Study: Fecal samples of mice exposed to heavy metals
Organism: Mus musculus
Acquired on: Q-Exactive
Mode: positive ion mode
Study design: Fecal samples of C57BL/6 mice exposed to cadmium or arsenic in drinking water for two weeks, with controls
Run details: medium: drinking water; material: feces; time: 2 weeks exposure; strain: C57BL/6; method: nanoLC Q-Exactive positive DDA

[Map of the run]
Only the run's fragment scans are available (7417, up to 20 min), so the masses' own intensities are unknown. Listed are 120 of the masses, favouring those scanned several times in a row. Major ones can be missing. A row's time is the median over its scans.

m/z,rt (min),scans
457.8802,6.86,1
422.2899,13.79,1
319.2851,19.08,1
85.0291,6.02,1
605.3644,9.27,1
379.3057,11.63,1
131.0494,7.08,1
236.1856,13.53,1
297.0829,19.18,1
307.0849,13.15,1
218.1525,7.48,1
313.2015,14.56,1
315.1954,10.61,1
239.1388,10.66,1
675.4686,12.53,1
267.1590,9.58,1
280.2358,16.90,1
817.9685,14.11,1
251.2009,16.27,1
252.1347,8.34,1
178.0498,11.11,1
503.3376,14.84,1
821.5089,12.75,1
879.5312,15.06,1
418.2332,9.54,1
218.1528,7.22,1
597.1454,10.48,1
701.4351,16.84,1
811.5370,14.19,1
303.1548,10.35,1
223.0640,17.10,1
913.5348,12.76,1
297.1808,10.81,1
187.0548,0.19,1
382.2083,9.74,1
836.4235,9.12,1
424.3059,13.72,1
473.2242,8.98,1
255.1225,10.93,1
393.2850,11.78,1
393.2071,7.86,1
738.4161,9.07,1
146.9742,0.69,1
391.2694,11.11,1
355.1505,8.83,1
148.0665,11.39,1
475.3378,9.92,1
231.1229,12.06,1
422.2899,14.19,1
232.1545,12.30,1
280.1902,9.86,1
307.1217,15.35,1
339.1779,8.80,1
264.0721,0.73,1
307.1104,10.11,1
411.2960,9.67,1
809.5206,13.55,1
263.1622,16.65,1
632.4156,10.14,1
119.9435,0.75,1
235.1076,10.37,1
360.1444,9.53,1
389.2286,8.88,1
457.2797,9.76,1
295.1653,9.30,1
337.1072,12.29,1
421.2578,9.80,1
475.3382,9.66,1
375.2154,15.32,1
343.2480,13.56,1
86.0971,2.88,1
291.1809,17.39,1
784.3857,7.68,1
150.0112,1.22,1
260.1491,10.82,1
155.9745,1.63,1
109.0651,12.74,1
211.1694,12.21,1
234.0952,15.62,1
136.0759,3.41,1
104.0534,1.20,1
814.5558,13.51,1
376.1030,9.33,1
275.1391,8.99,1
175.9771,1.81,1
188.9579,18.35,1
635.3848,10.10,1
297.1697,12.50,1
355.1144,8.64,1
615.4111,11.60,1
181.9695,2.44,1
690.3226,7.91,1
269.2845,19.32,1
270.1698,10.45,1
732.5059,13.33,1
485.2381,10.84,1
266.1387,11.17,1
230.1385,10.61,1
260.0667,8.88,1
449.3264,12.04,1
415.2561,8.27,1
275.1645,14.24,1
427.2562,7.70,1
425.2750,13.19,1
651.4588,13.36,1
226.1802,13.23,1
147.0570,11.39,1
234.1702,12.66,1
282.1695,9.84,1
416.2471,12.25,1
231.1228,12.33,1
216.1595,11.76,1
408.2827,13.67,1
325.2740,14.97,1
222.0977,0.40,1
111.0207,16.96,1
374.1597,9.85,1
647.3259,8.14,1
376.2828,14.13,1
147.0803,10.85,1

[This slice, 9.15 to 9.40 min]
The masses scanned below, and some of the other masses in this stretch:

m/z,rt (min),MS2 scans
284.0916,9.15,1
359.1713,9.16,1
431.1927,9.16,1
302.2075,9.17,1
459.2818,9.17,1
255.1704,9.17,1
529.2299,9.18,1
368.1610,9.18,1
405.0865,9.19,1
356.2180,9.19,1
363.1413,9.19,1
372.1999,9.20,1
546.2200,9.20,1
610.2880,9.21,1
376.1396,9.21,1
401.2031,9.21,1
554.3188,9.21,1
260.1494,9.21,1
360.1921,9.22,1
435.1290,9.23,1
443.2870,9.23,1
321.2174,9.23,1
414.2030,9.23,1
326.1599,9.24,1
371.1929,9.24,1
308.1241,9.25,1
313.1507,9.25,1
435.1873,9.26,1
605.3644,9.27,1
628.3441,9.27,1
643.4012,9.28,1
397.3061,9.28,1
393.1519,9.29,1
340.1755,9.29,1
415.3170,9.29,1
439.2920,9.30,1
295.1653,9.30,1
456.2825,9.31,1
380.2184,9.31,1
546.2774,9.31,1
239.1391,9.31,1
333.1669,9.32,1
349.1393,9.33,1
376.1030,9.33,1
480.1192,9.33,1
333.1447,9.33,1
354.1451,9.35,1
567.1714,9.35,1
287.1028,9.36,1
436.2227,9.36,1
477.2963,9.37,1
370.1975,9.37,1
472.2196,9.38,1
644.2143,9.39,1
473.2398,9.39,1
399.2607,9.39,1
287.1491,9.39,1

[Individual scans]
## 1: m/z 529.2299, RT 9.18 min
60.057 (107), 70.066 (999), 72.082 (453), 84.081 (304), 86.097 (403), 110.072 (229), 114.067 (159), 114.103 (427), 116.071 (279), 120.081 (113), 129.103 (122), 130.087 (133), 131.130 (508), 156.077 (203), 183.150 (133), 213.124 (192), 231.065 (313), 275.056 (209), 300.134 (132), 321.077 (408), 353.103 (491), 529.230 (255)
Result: Tentative composition C26H33N4O8+. (p = 0.54).
Peak formulas, by exact mass: 70.066 C4H8N+; 72.082 C4H10N+; 84.081 C5H10N+; 86.097 C5H12N+; 110.072 C5H8N3+; 114.067 C4H8N3O+; 114.103 C5H12N3+; 116.071 C5H10NO2+; 120.081 C8H10N+; 129.103 C6H13N2O+; 130.087 C6H12NO2+; 131.130 C5H15N4+; 156.077 C6H10N3O2+; 183.150 C10H19N2O+; 213.124 C10H17N2O3+; 231.065 C13H11O4+; 300.134 C16H18N3O3+; 321.077 C19H13O5+; 353.103 C20H17O6+; 529.230 precursor

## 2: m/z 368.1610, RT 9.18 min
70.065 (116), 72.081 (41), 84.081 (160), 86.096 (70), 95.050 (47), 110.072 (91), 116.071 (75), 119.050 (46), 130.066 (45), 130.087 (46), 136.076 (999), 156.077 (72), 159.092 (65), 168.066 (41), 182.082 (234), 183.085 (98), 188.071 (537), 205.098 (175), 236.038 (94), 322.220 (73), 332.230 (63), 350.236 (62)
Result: Tentatively YW dipeptide, NC(Cc1ccc(O)cc1)C(=O)NC(Cc1c[nH]c2ccccc12)C(=O)O or a related isomer (C20H21N3O4, [M+H]+). (p = 0.60). Likely class: Carboxylic acids and derivatives.
Peak formulas, by exact mass: 70.065 C4H8N+; 72.081 C4H10N+; 84.081 C5H10N+; 86.096 C5H12N+; 95.050 C6H7O+; 110.072 C5H8N3+; 116.071 C5H10NO2+; 119.050 C8H7O+; 130.066 C9H8N+; 130.087 C6H12NO2+; 136.076 C8H10NO+; 156.077 C6H10N3O2+; 159.092 C10H11N2+; 168.066 C8H10NO3+; 182.082 C9H12NO3+; 188.071 C11H10NO2+; 205.098 C11H13N2O2+

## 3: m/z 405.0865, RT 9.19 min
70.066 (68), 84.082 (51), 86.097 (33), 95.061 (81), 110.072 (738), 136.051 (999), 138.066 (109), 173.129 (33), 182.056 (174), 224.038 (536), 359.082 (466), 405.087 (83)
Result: Mass differences fit CH2O2 to 359.082. Low-mass fragments fit 138.066 C6H8N3O+, 95.061 C5H7N2+, 84.082 C5H10N+, 70.066 C4H8N+. Candidate ion formulas, none certain: C17H17N4O6S+ 0.32. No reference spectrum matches.

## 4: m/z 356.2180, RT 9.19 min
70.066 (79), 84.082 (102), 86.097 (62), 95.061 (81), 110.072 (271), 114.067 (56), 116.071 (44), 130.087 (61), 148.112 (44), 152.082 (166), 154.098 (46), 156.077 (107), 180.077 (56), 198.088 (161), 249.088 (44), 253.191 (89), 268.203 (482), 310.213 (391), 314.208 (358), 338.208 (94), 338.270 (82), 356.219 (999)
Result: Tentatively N(alpha)-acetyl-N(tele)-(1,4-dihydroxynonan-3-yl)-histidine, CCCCCC(O)C(CCO)n1cnc(CC(NC(C)=O)C(=O)O)c1 (C17H29N3O5, [M+H]+). (p = 0.56).
Peak formulas, by exact mass: 70.066 C4H8N+; 84.082 C5H10N+; 86.097 C5H12N+; 95.061 C5H7N2+; 110.072 C5H8N3+; 114.067 C4H8N3O+; 116.071 C5H10NO2+; 130.087 C6H12NO2+; 148.112 C10H14N+; 152.082 C7H10N3O+; 154.098 C7H12N3O+; 156.077 C6H10N3O2+; 180.077 C8H10N3O2+; 198.088 C8H12N3O3+; 253.191 C14H25N2O2+; 268.203 C14H26N3O2+ (loss of C3H4O3); 310.213 C16H28N3O3+ (loss of CH2O2); 314.208 C15H28N3O4+ (loss of C2H2O); 338.208 C17H28N3O4+ (loss of H2O); 356.219 precursor
Structure candidates for C17H29N3O5 [M+H]+, most likely first: N(alpha)-acetyl-N(tele)-(1,4-dihydroxynonan-3-yl)-histidine, CCCCCC(O)C(CCO)n1cnc(CC(NC(C)=O)C(=O)O)c1 (0.56); something else (0.44)

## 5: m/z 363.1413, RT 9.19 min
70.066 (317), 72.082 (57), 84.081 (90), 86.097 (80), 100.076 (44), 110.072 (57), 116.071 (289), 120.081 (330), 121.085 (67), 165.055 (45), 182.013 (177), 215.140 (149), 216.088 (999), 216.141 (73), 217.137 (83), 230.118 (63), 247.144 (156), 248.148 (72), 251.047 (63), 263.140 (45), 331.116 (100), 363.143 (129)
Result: Low-mass fragments fit 120.081 C8H10N+, 116.071 C5H10NO2+, 86.097 C5H12N+, 84.081 C5H10N+, 72.082 C4H10N+, 70.066 C4H8N+. Possible markers: 120.081 (phenylalanine immonium), 70.066 (proline immonium). No formula scored well. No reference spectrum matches.

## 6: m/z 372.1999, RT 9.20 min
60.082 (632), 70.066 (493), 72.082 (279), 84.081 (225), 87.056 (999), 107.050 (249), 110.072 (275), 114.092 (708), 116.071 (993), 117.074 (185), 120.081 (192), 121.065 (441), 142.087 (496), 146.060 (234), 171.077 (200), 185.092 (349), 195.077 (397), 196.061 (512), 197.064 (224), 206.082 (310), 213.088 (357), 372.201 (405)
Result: Low-mass fragments fit 171.077 C7H11N2O3+, 120.081 C8H10N+, 116.071 C5H10NO2+, 87.056 C3H7N2O+, 84.081 C5H10N+, 72.082 C4H10N+, 70.066 C4H8N+, 60.082 C3H10N+. Possible markers: 120.081 (phenylalanine immonium), 84.081 (lysine or pipecolate immonium), 70.066 (proline immonium). No formula scored well. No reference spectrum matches.

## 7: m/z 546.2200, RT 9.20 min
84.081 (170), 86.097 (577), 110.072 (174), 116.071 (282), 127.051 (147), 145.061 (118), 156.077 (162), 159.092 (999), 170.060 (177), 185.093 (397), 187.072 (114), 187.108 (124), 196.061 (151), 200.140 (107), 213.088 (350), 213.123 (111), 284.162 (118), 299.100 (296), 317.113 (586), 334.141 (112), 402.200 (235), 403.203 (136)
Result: C25H32N5O9+; most likely C25H31N5O9 as [M+H]+. No structure assigned. (p = 0.99).
Peak formulas, by exact mass: 84.081 C5H10N+; 86.097 C5H12N+; 110.072 C5H8N3+; 116.071 C5H10NO2+; 127.051 C5H7N2O2+; 145.061 C5H9N2O3+; 156.077 C6H10N3O2+; 159.092 C10H11N2+; 170.060 C11H8NO+; 185.093 C8H13N2O3+; 187.072 C7H11N2O4+; 187.108 C8H15N2O3+; 196.061 C9H10NO4+; 200.140 C9H18N3O2+; 213.088 C9H13N2O4+; 213.123 C8H15N5O2+•; 284.162 C13H22N3O4+; 299.100 C11H15N4O6+; 334.141 C16H20N3O5+
Structure candidates for C25H31N5O9 [M+H]+, most likely first: NC(CC(=O)O)C(=O)N1CCCC1C(=O)NC(Cc1c[nH]c2ccccc12)C(=O)NC(CCC(=O)O)C(=O)O (in silico) (0.12); something else (0.88)

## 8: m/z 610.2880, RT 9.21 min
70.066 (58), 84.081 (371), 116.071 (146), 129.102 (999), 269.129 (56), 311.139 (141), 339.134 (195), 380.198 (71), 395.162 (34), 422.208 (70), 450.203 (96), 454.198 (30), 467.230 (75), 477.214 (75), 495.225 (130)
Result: C31H40N5O8+; most likely C31H39N5O8 as [M+H]+. No structure assigned. (p = 0.98). Likely class: Carboxylic acids and derivatives.
Peak formulas, by exact mass: 70.066 C4H8N+; 84.081 C5H10N+; 116.071 C5H10NO2+; 129.102 C6H13N2O+; 269.129 C16H17N2O2+; 311.139 C18H19N2O3+; 339.134 C19H19N2O4+; 380.198 C22H26N3O3+; 422.208 C24H28N3O4+; 467.230 C25H31N4O5+; 477.214 C26H29N4O5+; 495.225 C26H31N4O6+

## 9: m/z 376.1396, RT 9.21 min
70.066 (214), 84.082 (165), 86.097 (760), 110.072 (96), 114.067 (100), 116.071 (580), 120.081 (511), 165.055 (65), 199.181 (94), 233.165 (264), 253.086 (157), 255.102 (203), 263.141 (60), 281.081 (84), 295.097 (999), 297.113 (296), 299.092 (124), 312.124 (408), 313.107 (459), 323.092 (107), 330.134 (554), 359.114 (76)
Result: The ion is C19H22NO7+. (p = 0.98).
Peak formulas, by exact mass: 70.066 C4H8N+; 84.082 C5H10N+; 86.097 C5H12N+; 116.071 C5H10NO2+; 120.081 C8H10N+; 165.055 C9H9O3+; 253.086 C16H13O3+; 255.102 C16H15O3+; 281.081 C17H13O4+; 295.097 C18H15O4+; 297.113 C18H17O4+ (loss of CH5NO3); 299.092 C17H15O5+ (loss of C2H7NO2); 312.124 C18H18NO4+ (loss of CH2O2 + H2O); 313.107 C18H17O5+ (loss of CH5NO2); 323.092 C19H15O5+ (loss of 2 H2O + NH3); 330.134 C18H20NO5+ (loss of CH2O2); 359.114 C19H19O7+ (loss of NH3)

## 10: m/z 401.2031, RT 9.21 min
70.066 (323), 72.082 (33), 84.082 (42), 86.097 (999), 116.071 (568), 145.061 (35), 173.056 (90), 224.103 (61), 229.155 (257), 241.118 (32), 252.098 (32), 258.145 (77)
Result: C17H29N4O7+; most likely C17H28N4O7 as [M+H]+. No structure assigned. (p = 1.00).
Peak formulas, by exact mass: 70.066 C4H8N+; 84.082 C5H10N+; 86.097 C5H12N+; 116.071 C5H10NO2+; 173.056 C6H9N2O4+; 224.103 C10H14N3O3+; 229.155 C11H21N2O3+; 258.145 C11H20N3O4+

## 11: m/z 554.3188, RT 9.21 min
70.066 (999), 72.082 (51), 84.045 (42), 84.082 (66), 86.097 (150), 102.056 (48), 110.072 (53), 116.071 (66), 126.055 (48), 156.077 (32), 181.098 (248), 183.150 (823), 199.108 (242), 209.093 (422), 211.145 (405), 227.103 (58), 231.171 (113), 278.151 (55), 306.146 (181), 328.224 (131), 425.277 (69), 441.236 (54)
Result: C26H44N5O8+; most likely C26H43N5O8 as [M+H]+. No structure assigned. (p = 0.99).
Peak formulas, by exact mass: 70.066 C4H8N+; 72.082 C4H10N+; 84.045 C4H6NO+; 84.082 C5H10N+; 86.097 C5H12N+; 102.056 C4H8NO2+; 110.072 C5H8N3+; 116.071 C5H10NO2+; 126.055 C6H8NO2+; 181.098 C9H13N2O2+; 183.150 C10H19N2O+; 199.108 C9H15N2O3+; 209.093 C10H13N2O3+; 211.145 C11H19N2O2+; 227.103 C10H15N2O4+; 231.171 C11H23N2O3+; 278.151 C14H20N3O3+; 306.146 C15H20N3O4+; 328.224 C16H30N3O4+; 425.277 C21H37N4O5+; 441.236 C20H33N4O7+

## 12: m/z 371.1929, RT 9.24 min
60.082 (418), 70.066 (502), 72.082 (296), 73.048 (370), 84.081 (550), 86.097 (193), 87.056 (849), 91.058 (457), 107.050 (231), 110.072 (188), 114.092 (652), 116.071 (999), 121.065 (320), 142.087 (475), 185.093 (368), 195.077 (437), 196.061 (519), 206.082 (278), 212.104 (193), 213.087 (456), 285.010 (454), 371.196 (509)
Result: C16H27N4O6+; most likely C16H26N4O6 as [M+H]+. No structure assigned. (p = 0.93).
Peak formulas, by exact mass: 60.082 C3H10N+; 70.066 C4H8N+; 72.082 C4H10N+; 84.081 C5H10N+; 86.097 C5H12N+; 87.056 C3H7N2O+; 107.050 C7H7O+; 110.072 C5H8N3+; 114.092 C6H12NO+; 116.071 C5H10NO2+; 121.065 C8H9O+; 142.087 C7H12NO2+; 185.093 C8H13N2O3+; 195.077 C9H11N2O3+; 196.061 C9H10NO4+; 206.082 C11H12NO3+; 212.104 C9H14N3O3+; 213.087 C9H13N2O4+; 371.196 precursor
Structure candidates for C16H26N4O6 [M+H]+, most likely first: CC(=O)NC(C(=O)NC(CC(N)=O)C(=O)N1CCCC1C(=O)O)C(C)C (in silico) (0.10); something else (0.90)

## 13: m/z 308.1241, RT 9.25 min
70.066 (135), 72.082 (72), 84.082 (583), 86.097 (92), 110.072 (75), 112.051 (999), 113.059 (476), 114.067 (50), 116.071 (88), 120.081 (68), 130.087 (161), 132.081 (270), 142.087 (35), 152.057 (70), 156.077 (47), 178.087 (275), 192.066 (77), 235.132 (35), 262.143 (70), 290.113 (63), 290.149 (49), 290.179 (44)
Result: C14H18N3O5+; most likely C14H17N3O5 as [M+H]+. No structure assigned. (p = 0.80).
Peak formulas, by exact mass: 70.066 C4H8N+; 72.082 C4H10N+; 84.082 C5H10N+; 86.097 C5H12N+; 110.072 C5H8N3+; 112.051 C4H6N3O+; 114.067 C4H8N3O+; 116.071 C5H10NO2+; 120.081 C8H10N+; 130.087 C6H12NO2+; 132.081 C9H10N+; 156.077 C6H10N3O2+; 178.087 C10H12NO2+; 192.066 C10H10NO3+; 290.113 C14H16N3O4+ (loss of H2O)

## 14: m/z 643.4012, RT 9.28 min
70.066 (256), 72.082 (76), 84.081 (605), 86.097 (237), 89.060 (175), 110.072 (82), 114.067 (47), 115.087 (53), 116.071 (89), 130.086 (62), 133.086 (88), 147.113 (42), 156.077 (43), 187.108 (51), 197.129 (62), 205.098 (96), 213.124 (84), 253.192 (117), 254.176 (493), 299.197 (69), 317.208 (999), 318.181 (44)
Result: Low-mass fragments fit 116.071 C5H10NO2+, 115.087 C5H11N2O+, 89.060 C4H9O2+, 86.097 C5H12N+, 84.081 C5H10N+, 72.082 C4H10N+, 70.066 C4H8N+. Possible markers: 89.060 (polyethylene glycol unit), 86.097 (leucine or isoleucine immonium), 84.081 (lysine or pipecolate immonium). No formula scored well. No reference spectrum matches.

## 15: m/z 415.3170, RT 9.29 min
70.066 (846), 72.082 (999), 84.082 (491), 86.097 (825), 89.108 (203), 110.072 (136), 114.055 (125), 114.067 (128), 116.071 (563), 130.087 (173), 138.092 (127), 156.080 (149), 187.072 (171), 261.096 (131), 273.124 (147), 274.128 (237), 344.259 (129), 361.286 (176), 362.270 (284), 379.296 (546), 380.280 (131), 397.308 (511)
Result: C22H43N2O5+; most likely C22H42N2O5 as [M+H]+. No structure assigned. (p = 0.95).
Peak formulas, by exact mass: 70.066 C4H8N+; 72.082 C4H10N+; 84.082 C5H10N+; 86.097 C5H12N+; 89.108 C4H13N2+; 114.055 C5H8NO2+; 116.071 C5H10NO2+; 130.087 C6H12NO2+; 138.092 C8H12NO+; 187.072 C7H11N2O4+; 344.259 C22H34NO2+; 361.286 C22H37N2O2+ (loss of 3 H2O); 362.270 C22H36NO3+ (loss of 2 H2O + NH3); 379.296 C22H39N2O3+ (loss of 2 H2O); 380.280 C22H38NO4+ (loss of H2O + NH3); 397.308 C22H41N2O4+ (loss of H2O)

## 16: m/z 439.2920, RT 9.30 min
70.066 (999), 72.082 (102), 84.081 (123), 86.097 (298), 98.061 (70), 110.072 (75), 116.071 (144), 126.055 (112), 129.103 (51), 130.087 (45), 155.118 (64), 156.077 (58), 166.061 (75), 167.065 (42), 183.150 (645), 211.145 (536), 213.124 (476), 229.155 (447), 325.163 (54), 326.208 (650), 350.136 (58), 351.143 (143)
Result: C22H39N4O5+; most likely C22H38N4O5 as [M+H]+. No structure assigned. (p = 0.96).
Peak formulas, by exact mass: 70.066 C4H8N+; 72.082 C4H10N+; 84.081 C5H10N+; 86.097 C5H12N+; 98.061 C5H8NO+; 110.072 C5H8N3+; 116.071 C5H10NO2+; 126.055 C6H8NO2+; 129.103 C6H13N2O+; 130.087 C6H12NO2+; 155.118 C8H15N2O+; 156.077 C6H10N3O2+; 166.061 C7H8N3O2+; 183.150 C10H19N2O+; 211.145 C11H19N2O2+; 213.124 C10H17N2O3+; 229.155 C11H21N2O3+; 326.208 C16H28N3O4+
Structure candidates for C22H38N4O5 [M+H]+, most likely first: CC(C)CC(N)C(=O)N1CCCC1C(=O)N1CCCC1C(=O)NC(CC(C)C)C(=O)O (0.04); CCC(C)C(NC(=O)C1CCCN1C(=O)C1CCCN1C(=O)C(N)CC(C)C)C(=O)O (in silico) (0.04); CCC(C)C(N)C(=O)N1CCCC1C(=O)N1CCCC1C(=O)NC(C(=O)O)C(C)CC (in silico) (0.03); CCC(C)C(N)C(=O)N1CCCC1C(=O)N1CCCC1C(=O)NC(CC(C)C)C(=O)O (in silico) (0.03); something else (0.86)

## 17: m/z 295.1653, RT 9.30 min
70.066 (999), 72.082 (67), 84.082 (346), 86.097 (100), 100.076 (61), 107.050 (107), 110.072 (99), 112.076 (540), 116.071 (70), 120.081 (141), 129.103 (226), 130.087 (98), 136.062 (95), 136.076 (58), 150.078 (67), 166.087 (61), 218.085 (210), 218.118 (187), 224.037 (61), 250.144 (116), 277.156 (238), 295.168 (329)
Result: The ion is C15H23N2O4+. (p = 0.98).
Peak formulas, by exact mass: 70.066 C4H8N+; 72.082 C4H10N+; 84.082 C5H10N+; 86.097 C5H12N+; 100.076 C5H10NO+; 107.050 C7H7O+; 112.076 C6H10NO+; 116.071 C5H10NO2+; 120.081 C8H10N+; 129.103 C6H13N2O+; 130.087 C6H12NO2+; 136.062 C4H10NO4+; 136.076 C8H10NO+; 166.087 C9H12NO2+; 218.118 C13H16NO2+ (loss of C2H7NO2); 250.144 C14H20NO3+ (loss of CH3NO); 277.156 C15H21N2O3+ (loss of H2O); 295.168 precursor

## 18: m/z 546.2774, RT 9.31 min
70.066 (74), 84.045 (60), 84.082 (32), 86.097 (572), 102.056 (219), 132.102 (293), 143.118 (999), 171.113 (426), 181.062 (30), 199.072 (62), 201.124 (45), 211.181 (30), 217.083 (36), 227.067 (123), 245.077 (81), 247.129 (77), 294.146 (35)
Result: The ion is C23H40N5O10+. (p = 1.00).
Peak formulas, by exact mass: 70.066 C4H8N+; 84.045 C4H6NO+; 86.097 C5H12N+; 102.056 C4H8NO2+; 132.102 C6H14NO2+; 143.118 C7H15N2O+; 171.113 C8H15N2O2+; 199.072 C8H11N2O4+; 201.124 C9H17N2O3+; 227.067 C9H11N2O5+; 245.077 C9H13N2O6+; 247.129 C10H19N2O5+

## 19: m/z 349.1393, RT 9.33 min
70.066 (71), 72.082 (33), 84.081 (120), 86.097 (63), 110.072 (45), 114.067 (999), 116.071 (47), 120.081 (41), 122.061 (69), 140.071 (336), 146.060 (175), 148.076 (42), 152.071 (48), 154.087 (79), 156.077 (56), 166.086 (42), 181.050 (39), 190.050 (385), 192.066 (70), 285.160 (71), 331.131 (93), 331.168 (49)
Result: C17H21N2O6+; most likely C17H20N2O6 as [M+H]+. No structure assigned. (p = 0.79).
Peak formulas, by exact mass: 70.066 C4H8N+; 84.081 C5H10N+; 86.097 C5H12N+; 120.081 C8H10N+; 122.061 C7H8NO+; 140.071 C7H10NO2+; 146.060 C9H8NO+; 148.076 C9H10NO+; 152.071 C8H10NO2+; 154.087 C8H12NO2+; 166.086 C9H12NO2+; 190.050 C10H8NO3+; 192.066 C10H10NO3+; 331.131 C17H19N2O5+ (loss of H2O)

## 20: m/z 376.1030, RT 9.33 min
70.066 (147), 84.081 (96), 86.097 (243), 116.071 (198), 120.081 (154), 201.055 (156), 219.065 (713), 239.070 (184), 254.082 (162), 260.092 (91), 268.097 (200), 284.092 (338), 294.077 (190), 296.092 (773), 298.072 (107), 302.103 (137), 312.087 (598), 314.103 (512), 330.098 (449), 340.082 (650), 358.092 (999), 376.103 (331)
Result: The ion is C18H18NO8+. (p = 0.99).
Peak formulas, by exact mass: 70.066 C4H8N+; 84.081 C5H10N+; 116.071 C5H10NO2+; 120.081 C8H10N+; 201.055 C12H9O3+; 219.065 C12H11O4+; 239.070 C15H11O3+; 254.082 C15H12NO3+; 260.092 C14H14NO4+; 268.097 C16H14NO3+; 284.092 C16H14NO4+ (loss of C2H4O4); 294.077 C17H12NO4+; 296.092 C17H14NO4+ (loss of CH4O4); 298.072 C16H12NO5+ (loss of C2H6O3); 302.103 C16H16NO5+ (loss of C2H2O3); 312.087 C17H14NO5+ (loss of CH2O2 + H2O); 314.103 C17H16NO5+ (loss of CH2O3); 330.098 C17H16NO6+ (loss of CH2O2); 340.082 C18H14NO6+ (loss of 2 H2O); 358.092 C18H16NO7+ (loss of H2O); 376.103 precursor

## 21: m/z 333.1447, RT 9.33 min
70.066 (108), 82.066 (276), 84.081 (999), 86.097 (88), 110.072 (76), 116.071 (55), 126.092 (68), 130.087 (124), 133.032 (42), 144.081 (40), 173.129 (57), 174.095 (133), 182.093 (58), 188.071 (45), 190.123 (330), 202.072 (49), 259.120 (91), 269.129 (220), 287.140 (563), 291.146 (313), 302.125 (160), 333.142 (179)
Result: Level 4: C17H21N2O5+.
Peak formulas, by exact mass: 70.066 C4H8N+; 82.066 C5H8N+; 84.081 C5H10N+; 86.097 C5H12N+; 116.071 C5H10NO2+; 126.092 C7H12NO+; 130.087 C6H12NO2+; 188.071 C11H10NO2+; 190.123 C12H16NO+; 202.072 C8H12NO5+; 269.129 C16H17N2O2+ (loss of CH2O2 + H2O); 287.140 C16H19N2O3+ (loss of CH2O2); 291.146 C16H21NO4+•; 333.142 precursor

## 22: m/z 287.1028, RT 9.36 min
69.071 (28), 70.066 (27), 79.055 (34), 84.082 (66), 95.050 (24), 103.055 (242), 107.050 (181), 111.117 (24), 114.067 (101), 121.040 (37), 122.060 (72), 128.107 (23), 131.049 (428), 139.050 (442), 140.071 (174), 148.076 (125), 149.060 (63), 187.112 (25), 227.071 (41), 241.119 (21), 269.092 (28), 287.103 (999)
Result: Formula only (level 4): C15H14N2O4, [M+H]+.
Peak formulas, by exact mass: 69.071 C5H9+; 70.066 C4H8N+; 79.055 C6H7+; 84.082 C5H10N+; 95.050 C6H7O+; 103.055 C8H7+; 107.050 C7H7O+; 121.040 C6H5N2O+; 122.060 C7H8NO+; 131.049 C9H7O+; 139.050 C6H7N2O2+; 140.071 C7H10NO2+; 148.076 C9H10NO+; 149.060 C9H9O2+; 187.112 C13H15O+ (loss of C2N2O3); 227.071 C14H11O3+ (loss of CH4N2O); 269.092 C15H13N2O3+ (loss of H2O); 287.103 precursor

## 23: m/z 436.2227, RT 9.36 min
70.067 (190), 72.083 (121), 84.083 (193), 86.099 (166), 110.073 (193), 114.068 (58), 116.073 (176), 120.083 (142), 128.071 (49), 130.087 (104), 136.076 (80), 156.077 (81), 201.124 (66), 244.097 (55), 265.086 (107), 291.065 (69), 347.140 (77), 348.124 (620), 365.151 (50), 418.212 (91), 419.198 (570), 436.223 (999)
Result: C25H30N3O4+; most likely C25H29N3O4 as [M+H]+. No structure assigned. (p = 0.77).
Peak formulas, by exact mass: 128.071 C6H10NO2+; 130.087 C6H12NO2+; 136.076 C8H10NO+; 156.077 C6H10N3O2+; 201.124 C9H17N2O3+; 244.097 C14H14NO3+; 265.086 C17H13O3+; 347.140 C21H19N2O3+ (loss of C4H11NO); 348.124 C21H18NO4+ (loss of C4H12N2); 365.151 C21H21N2O4+ (loss of C4H9N); 418.212 C25H28N3O3+ (loss of H2O); 419.198 C25H27N2O4+ (loss of NH3); 436.223 precursor

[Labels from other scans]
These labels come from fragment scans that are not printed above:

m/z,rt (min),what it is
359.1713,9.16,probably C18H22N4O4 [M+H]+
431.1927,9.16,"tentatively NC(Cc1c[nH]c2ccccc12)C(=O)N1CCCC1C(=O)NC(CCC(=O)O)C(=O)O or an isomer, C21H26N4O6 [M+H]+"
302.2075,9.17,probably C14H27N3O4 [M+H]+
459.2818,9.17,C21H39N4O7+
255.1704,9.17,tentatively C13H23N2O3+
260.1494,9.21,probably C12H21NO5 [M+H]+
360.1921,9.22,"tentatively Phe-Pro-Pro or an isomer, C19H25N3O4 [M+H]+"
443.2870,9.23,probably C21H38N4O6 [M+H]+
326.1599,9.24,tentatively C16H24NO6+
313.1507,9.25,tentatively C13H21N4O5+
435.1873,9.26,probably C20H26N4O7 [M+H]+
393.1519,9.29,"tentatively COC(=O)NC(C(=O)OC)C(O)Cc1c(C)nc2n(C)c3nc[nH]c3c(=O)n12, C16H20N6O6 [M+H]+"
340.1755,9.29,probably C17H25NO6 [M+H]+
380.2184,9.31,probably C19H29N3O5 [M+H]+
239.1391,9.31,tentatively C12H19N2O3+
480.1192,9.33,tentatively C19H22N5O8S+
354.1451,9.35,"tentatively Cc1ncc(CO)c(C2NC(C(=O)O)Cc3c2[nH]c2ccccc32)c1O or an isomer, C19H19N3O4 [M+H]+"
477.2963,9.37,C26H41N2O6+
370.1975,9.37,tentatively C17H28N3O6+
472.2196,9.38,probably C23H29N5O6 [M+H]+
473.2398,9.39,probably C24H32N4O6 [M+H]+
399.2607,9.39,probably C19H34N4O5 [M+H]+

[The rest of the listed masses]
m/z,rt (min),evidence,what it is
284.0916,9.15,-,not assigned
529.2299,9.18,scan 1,tentatively C26H33N4O8+
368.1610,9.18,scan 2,"tentatively YW dipeptide or an isomer, C20H21N3O4 [M+H]+"
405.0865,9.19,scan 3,not assigned
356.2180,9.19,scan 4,"tentatively N(alpha)-acetyl-N(tele)-(1,4-dihydroxynonan-3-yl)-histidine, C17H29N3O5 [M+H]+"
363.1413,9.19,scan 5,not assigned
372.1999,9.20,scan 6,not assigned
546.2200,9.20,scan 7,probably C25H31N5O9 [M+H]+
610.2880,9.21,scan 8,probably C31H39N5O8 [M+H]+
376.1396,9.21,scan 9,C19H22NO7+
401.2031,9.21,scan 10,probably C17H28N4O7 [M+H]+
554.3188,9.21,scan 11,probably C26H43N5O8 [M+H]+
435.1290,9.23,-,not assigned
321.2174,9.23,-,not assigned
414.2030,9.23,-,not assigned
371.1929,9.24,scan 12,probably C16H26N4O6 [M+H]+
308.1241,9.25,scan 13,probably C14H17N3O5 [M+H]+
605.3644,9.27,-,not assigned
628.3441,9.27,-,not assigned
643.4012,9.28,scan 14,not assigned
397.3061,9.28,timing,probably [M+H-H2O]+ of the molecule that gives 415.3170 (C22H42N2O5)
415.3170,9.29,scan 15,probably C22H42N2O5 [M+H]+
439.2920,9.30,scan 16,probably C22H38N4O5 [M+H]+
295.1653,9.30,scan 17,C15H23N2O4+
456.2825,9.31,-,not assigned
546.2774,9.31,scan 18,C23H40N5O10+
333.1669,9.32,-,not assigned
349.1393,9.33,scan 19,probably C17H20N2O6 [M+H]+
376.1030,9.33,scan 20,C18H18NO8+
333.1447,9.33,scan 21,C17H21N2O5+
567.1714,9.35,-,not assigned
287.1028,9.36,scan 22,probably C15H14N2O4 [M+H]+
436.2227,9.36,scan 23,probably C25H29N3O4 [M+H]+
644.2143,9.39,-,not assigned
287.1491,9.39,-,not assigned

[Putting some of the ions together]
- At 9.29 min, 2 masses probably come from one molecule, C22H42N2O5: 415.3170 [M+H]+ and 397.3061 [M+H-H2O]+.